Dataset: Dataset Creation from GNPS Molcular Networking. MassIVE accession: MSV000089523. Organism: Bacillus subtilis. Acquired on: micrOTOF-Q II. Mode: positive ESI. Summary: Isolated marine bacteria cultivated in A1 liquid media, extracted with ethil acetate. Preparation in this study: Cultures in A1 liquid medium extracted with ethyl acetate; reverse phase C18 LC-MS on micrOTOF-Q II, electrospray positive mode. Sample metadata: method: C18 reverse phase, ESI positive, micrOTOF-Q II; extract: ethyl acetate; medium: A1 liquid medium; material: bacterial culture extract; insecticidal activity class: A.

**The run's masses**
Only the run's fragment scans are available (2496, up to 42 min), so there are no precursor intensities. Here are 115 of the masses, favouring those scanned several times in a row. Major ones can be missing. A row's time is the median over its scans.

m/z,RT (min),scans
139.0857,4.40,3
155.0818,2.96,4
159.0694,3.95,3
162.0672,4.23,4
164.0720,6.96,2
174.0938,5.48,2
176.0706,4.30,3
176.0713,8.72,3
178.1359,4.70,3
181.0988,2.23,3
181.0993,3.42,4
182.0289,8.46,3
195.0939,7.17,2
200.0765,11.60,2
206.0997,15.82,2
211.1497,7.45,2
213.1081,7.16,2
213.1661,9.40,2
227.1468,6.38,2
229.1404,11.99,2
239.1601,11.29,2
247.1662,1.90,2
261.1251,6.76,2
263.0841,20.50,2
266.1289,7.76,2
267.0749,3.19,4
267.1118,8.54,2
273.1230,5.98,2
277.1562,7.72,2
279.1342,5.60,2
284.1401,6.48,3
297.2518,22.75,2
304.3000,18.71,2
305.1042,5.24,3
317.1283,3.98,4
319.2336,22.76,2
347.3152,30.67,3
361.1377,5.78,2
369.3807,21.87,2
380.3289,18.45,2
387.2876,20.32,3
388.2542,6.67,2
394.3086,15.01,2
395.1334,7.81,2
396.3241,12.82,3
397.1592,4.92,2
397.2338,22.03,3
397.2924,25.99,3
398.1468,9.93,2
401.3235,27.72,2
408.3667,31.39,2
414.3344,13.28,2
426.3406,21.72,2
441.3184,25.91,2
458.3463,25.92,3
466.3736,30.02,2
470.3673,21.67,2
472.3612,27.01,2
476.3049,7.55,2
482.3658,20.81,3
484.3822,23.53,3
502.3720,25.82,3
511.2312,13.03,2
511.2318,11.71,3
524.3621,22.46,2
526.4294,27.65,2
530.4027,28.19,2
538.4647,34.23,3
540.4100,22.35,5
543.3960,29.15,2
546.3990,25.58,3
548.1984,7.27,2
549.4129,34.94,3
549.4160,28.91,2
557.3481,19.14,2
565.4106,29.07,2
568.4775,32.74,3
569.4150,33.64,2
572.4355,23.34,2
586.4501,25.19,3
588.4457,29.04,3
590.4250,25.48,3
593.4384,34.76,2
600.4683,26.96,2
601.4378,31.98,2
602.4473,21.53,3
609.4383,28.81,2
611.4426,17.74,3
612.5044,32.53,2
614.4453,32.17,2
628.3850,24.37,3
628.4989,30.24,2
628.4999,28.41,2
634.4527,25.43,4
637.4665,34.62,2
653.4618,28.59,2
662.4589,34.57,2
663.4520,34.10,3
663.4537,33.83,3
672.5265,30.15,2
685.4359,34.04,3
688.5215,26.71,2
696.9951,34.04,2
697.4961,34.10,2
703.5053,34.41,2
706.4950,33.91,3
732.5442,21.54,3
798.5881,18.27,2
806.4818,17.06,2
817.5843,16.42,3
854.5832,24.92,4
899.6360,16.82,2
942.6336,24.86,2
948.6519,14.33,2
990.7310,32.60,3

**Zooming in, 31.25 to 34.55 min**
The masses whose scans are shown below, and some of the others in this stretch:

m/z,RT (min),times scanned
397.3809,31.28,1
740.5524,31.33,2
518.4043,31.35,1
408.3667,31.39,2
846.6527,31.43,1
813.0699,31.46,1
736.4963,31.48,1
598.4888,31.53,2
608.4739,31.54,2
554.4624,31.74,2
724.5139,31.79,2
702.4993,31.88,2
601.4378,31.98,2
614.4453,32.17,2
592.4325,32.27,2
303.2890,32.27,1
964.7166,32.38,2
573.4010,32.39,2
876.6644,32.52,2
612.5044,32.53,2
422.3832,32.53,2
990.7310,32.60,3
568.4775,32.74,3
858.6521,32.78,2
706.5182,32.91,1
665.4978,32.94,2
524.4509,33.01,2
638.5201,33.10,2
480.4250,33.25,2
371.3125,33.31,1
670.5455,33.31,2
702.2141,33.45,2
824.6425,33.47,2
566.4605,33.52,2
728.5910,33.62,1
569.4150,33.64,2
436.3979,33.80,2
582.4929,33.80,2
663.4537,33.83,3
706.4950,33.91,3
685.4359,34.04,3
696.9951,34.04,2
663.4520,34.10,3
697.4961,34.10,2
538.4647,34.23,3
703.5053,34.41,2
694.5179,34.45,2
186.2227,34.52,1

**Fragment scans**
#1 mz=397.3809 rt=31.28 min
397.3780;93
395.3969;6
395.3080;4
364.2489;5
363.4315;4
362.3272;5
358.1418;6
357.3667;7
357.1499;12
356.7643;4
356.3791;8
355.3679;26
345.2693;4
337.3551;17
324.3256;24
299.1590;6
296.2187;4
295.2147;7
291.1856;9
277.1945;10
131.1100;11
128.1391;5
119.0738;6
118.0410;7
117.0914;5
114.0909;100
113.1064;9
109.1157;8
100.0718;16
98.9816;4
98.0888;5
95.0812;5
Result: Tentative formulas, best first: C24H49N2O2+ 0.15. Precursor loses C2H2O to 355.3679, C2H4O2 to 337.3551. Low-mass fragments fit 113.1064 C6H13N2+.

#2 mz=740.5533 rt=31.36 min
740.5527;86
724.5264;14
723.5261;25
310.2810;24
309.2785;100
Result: Ion C38H78NO12+, likely [M+NH4]+ of C38H74O12; structure open.
Assigned peaks:
  309.2785 C20H37O2+
  723.5261 C38H75O12+ loss of NH3
  740.5527 C38H78NO12+ precursor
Structure candidates for C38H74O12 [M+NH4]+, most likely first:
  CCCCCCCCC=CCCCCCCCC(=O)OCCOCCOCCOCCOCCOCCOCCOCCOCCOCCO (in silico), p=0.19
  none of these, p=0.81

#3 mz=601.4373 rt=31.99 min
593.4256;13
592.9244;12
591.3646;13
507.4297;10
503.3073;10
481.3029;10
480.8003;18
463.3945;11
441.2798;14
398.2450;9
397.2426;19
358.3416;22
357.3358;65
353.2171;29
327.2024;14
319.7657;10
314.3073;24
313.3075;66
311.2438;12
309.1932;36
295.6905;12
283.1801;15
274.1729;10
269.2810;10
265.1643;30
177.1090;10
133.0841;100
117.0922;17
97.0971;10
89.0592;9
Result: Low-mass fragments fit 117.0922 C6H13O2+, 89.0592 C4H9O2+.

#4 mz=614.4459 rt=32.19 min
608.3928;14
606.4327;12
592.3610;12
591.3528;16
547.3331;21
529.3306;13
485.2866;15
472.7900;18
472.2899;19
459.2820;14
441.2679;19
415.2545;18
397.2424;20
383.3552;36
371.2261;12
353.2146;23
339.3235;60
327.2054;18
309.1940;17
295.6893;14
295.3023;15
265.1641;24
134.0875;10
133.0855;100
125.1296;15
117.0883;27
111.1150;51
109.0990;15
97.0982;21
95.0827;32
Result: Ion formula probably C30H64NO11+.

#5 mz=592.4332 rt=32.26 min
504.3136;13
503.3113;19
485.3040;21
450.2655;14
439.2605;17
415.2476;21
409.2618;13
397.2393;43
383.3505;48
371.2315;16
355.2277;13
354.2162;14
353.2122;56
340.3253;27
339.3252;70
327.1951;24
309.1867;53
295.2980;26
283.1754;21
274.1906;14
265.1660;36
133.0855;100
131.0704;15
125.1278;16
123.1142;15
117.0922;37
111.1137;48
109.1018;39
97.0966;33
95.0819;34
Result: Low-mass fragments fit 117.0922 C6H13O2+, 109.1018 C8H13+.

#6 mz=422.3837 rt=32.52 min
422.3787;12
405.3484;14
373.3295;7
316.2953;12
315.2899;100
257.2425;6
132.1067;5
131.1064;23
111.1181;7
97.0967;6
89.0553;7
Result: Ion C23H52NO5+, likely [M+NH4]+ of C23H48O5; structure open. Some main peaks are unassigned, so the spectrum may be mixed.

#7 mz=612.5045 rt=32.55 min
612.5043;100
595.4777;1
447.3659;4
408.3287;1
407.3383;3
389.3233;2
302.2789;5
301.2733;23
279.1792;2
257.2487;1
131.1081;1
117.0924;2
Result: Ion formula probably C32H70NO9+.
Assigned peaks:
  257.2487 C16H33O2+
  279.1792 C13H27O6+
  301.2733 C18H37O3+
  407.3383 C22H47O6+
  408.3287 C21H46NO6+
  595.4777 C32H67O9+ loss of NH3
  612.5043 C32H70NO9+ precursor

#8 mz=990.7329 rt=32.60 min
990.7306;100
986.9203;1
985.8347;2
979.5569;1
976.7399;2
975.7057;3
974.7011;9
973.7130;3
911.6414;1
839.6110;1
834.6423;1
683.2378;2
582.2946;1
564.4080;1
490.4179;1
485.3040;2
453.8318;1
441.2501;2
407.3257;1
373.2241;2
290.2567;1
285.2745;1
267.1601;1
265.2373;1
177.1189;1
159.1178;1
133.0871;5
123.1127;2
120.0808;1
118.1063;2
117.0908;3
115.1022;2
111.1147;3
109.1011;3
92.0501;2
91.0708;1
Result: Low-mass fragments fit 111.1147 C8H15+, 109.1011 C8H13+.

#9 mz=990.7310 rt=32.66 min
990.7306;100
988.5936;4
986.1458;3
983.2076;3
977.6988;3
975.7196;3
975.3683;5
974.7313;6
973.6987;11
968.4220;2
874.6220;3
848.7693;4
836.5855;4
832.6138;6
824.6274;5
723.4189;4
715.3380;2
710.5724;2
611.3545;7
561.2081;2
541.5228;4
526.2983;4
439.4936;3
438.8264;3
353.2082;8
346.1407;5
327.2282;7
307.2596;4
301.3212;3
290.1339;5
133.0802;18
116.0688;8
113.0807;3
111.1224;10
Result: Precursor loses NH3 to 973.6987. Low-mass fragments fit 116.0688 C5H10NO2+.

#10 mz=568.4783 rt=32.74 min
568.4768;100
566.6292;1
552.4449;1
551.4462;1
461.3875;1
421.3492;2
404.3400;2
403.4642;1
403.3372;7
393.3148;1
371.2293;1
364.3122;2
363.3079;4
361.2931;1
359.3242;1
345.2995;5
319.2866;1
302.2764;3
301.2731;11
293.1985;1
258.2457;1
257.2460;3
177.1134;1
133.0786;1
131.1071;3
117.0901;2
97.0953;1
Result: Ion C30H66NO8+, likely [M+NH4]+ of C30H62O8; structure open.
Assigned peaks:
  117.0901 C6H13O2+
  131.1071 C7H15O2+
  257.2460 C16H33O2+
  301.2731 C18H37O3+
  319.2866 C18H39O4+
  363.3079 C20H43O5+
  393.3148 C21H45O6+
  421.3492 C23H49O6+
  551.4462 C30H63O8+ loss of NH3
  552.4449 C29H62NO8+ loss of CH4
  568.4768 C30H66NO8+ precursor

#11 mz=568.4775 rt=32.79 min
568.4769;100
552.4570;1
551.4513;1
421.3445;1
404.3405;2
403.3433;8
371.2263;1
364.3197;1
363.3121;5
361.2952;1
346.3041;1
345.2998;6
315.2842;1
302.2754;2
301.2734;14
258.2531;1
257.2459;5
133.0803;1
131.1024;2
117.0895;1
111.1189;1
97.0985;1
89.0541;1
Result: Ion C30H66NO8+, likely [M+NH4]+ of C30H62O8; structure open.
Assigned peaks:
  117.0895 C6H13O2+
  257.2459 C16H33O2+
  301.2734 C18H37O3+
  363.3121 C20H43O5+
  551.4513 C30H63O8+ loss of NH3
  568.4769 C30H66NO8+ precursor

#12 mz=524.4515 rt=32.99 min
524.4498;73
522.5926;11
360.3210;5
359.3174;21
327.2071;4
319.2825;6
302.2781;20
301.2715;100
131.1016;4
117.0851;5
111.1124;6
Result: Ion formula probably C28H62NO7+. Some main peaks are unassigned, so the spectrum may be mixed.

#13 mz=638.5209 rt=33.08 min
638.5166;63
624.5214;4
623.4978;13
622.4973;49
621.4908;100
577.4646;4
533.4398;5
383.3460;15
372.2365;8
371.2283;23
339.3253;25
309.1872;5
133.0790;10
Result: Ion C34H72NO9+, likely [M+NH4]+ of C34H68O9; structure open.
Assigned peaks:
  309.1872 C14H29O7+
  339.3253 C22H43O2+
  371.2283 C16H35O9+
  533.4398 C30H61O7+
  577.4646 C32H65O8+ loss of C2H7NO
  621.4908 C34H69O9+ loss of NH3
  638.5166 C34H72NO9+ precursor
Structure candidates for C34H68O9 [M+NH4]+, most likely first:
  CCCCCCCCC=CCCCCCCCCOCCOCCOCCOCCOCCOCCOCCOCCO, p=0.40
  none of these, p=0.60

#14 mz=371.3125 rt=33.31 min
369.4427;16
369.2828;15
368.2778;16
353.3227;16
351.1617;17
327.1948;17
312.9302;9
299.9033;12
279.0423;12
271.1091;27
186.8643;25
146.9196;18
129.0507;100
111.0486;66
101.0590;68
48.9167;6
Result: Ion formula probably C22H43O4+. The call may need more than this one scan. Some main peaks are unassigned, so the spectrum may be mixed.

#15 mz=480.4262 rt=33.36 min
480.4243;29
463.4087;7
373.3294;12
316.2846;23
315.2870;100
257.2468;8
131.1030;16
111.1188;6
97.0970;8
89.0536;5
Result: Ion formula probably C26H58NO6+. Some main peaks are unassigned, so the spectrum may be mixed.

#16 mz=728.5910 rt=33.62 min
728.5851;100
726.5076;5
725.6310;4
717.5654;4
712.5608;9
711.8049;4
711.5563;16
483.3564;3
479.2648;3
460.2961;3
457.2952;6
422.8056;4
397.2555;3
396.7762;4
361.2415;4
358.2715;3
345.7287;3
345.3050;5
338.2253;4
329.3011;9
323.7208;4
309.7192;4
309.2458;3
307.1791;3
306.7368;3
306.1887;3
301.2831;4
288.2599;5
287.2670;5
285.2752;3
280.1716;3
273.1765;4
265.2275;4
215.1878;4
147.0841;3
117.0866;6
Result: Precursor loses NH3 to 711.5563.

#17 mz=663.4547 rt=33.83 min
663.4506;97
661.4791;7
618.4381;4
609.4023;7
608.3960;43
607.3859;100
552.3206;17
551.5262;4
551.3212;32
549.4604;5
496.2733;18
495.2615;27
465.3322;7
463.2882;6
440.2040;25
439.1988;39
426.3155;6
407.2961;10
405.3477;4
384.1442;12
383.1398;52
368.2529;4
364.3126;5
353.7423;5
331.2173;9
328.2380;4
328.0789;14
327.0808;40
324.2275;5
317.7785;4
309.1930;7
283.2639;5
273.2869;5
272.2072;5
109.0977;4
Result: Ion formula probably C42H64O4P+.
Assigned peaks:
  383.1398 C22H24O4P+
  439.1988 C26H32O4P+
  495.2615 C30H40O4P+
  551.3212 C34H48O4P+
  607.3859 C38H56O4P+ loss of C4H8
  663.4506 C42H64O4P+ precursor

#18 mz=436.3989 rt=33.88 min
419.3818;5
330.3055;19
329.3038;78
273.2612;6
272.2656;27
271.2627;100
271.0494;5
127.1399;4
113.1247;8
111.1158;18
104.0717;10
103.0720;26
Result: Ion formula probably C24H54NO5+. Some main peaks are unassigned, so the spectrum may be mixed.

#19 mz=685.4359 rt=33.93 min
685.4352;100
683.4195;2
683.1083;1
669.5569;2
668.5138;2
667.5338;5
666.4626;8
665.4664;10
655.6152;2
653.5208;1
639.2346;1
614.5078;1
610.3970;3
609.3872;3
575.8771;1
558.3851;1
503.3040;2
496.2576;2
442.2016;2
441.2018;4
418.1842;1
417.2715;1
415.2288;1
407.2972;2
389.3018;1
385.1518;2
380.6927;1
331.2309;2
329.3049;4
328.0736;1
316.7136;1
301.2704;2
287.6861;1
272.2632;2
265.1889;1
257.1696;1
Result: Ion formula probably C42H63NaO4P+. Another ion of the same compound would help confirm this.

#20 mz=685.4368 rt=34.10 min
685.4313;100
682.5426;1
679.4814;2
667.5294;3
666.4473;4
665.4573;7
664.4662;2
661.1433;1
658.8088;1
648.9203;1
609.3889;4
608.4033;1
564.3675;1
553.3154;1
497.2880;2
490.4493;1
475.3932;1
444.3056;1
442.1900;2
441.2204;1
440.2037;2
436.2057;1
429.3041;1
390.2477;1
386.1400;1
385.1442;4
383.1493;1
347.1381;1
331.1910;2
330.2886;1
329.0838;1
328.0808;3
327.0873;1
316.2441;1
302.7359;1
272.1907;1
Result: Ion formula probably C42H63NaO4P+. Another ion of the same compound would help confirm this.

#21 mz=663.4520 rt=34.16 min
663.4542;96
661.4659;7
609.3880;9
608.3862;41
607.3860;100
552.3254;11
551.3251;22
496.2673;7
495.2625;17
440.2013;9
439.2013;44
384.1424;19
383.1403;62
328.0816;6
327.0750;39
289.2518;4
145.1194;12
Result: Likely Tris(2,4-di-tert-butylphenyl)phosphate, CC(C)(C)c1ccc(OP(=O)(Oc2ccc(C(C)(C)C)cc2C(C)(C)C)Oc2ccc(C(C)(C)C)cc2C(C)(C)C)c(C(C)(C)C)c1 (C42H63O4P, [M+H]+). Likely class: Organic phosphoric acids and derivatives.
Assigned peaks:
  289.2518 C20H33O+
  383.1403 C22H24O4P+
  439.2013 C26H32O4P+
  495.2625 C30H40O4P+
  551.3251 C34H48O4P+
  607.3860 C38H56O4P+ loss of C4H8
  663.4542 C42H64O4P+ precursor
Structure candidates for C42H63O4P [M+H]+, most likely first:
  Tris(2,4-di-tert-butylphenyl)phosphate, CC(C)(C)c1ccc(OP(=O)(Oc2ccc(C(C)(C)C)cc2C(C)(C)C)Oc2ccc(C(C)(C)C)cc2C(C)(C)C)c(C(C)(C)C)c1, p=0.76
  none of these, p=0.24

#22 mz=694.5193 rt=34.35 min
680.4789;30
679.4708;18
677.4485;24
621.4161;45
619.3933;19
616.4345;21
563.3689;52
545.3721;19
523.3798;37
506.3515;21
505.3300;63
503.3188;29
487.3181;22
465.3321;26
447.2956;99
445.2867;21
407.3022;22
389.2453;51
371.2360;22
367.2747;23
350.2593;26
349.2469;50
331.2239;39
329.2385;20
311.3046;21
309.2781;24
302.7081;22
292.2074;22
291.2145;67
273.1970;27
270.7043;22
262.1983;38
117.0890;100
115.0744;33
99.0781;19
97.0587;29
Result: Tentative formulas, best first: C40H73NO6P+ 0.18.

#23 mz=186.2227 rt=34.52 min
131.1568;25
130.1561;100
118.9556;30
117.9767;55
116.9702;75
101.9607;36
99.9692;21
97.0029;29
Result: Ion formula probably C12H28N+. Some main peaks are unassigned, so the spectrum may be mixed.

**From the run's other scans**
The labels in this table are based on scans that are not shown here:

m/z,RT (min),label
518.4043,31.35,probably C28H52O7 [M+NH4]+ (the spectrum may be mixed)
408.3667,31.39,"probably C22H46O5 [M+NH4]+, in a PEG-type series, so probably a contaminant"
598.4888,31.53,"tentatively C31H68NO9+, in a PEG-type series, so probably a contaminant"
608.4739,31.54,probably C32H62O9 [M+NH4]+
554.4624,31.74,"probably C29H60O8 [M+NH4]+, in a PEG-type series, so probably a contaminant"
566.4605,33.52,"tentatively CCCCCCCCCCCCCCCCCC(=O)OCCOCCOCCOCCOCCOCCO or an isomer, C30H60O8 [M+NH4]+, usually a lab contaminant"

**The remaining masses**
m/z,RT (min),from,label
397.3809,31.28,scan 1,no label
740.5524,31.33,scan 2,probably C38H74O12 [M+NH4]+
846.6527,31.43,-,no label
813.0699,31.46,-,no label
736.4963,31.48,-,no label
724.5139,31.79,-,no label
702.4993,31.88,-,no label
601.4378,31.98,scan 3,no label
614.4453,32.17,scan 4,tentatively C30H64NO11+
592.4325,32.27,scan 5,no label
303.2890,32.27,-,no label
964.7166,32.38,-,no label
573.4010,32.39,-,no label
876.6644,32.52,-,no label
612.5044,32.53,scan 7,"tentatively C32H70NO9+, in a PEG-type series, so probably a contaminant"
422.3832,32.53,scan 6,"probably C23H48O5 [M+NH4]+ (the spectrum may be mixed), in a PEG-type series, so probably a contaminant"
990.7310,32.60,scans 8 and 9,no label
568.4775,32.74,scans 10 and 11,"probably C30H62O8 [M+NH4]+, in a PEG-type series, so probably a contaminant"
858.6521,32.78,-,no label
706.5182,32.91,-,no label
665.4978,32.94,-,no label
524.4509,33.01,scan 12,"tentatively C28H62NO7+ (the spectrum may be mixed), in a PEG-type series, so probably a contaminant"
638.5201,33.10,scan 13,probably C34H68O9 [M+NH4]+
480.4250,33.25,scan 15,"tentatively C26H58NO6+ (the spectrum may be mixed), in a PEG-type series, so probably a contaminant"
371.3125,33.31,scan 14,tentatively C22H43O4+ (the spectrum may be mixed)
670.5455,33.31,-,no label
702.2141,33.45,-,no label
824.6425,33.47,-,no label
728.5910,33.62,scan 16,no label
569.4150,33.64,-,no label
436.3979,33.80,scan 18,"tentatively C24H54NO5+ (the spectrum may be mixed), in a PEG-type series, so probably a contaminant"
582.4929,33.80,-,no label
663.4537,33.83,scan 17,tentatively C42H64O4P+
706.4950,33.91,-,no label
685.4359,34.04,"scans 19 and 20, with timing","probably [M+Na]+ of the molecule that gives 663.4520 (likely Tris(2,4-di-tert-butylphenyl)phosphate), usually a lab contaminant"
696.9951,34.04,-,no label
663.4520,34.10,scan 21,"likely Tris(2,4-di-tert-butylphenyl)phosphate, C42H63O4P [M+H]+, usually a lab contaminant"
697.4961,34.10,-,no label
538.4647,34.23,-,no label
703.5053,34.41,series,"probably a PEG-type polymer or detergent, in a series 44.026 Da apart in neutral mass"
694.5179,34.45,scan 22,no label
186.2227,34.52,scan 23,tentatively C12H28N+ (the spectrum may be mixed)

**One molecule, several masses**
- At 34.10 min, 2 masses probably come from one molecule, likely Tris(2,4-di-tert-butylphenyl)phosphate (C42H63O4P), usually a lab contaminant: 663.4520 [M+H]+ and 685.4359 [M+Na]+.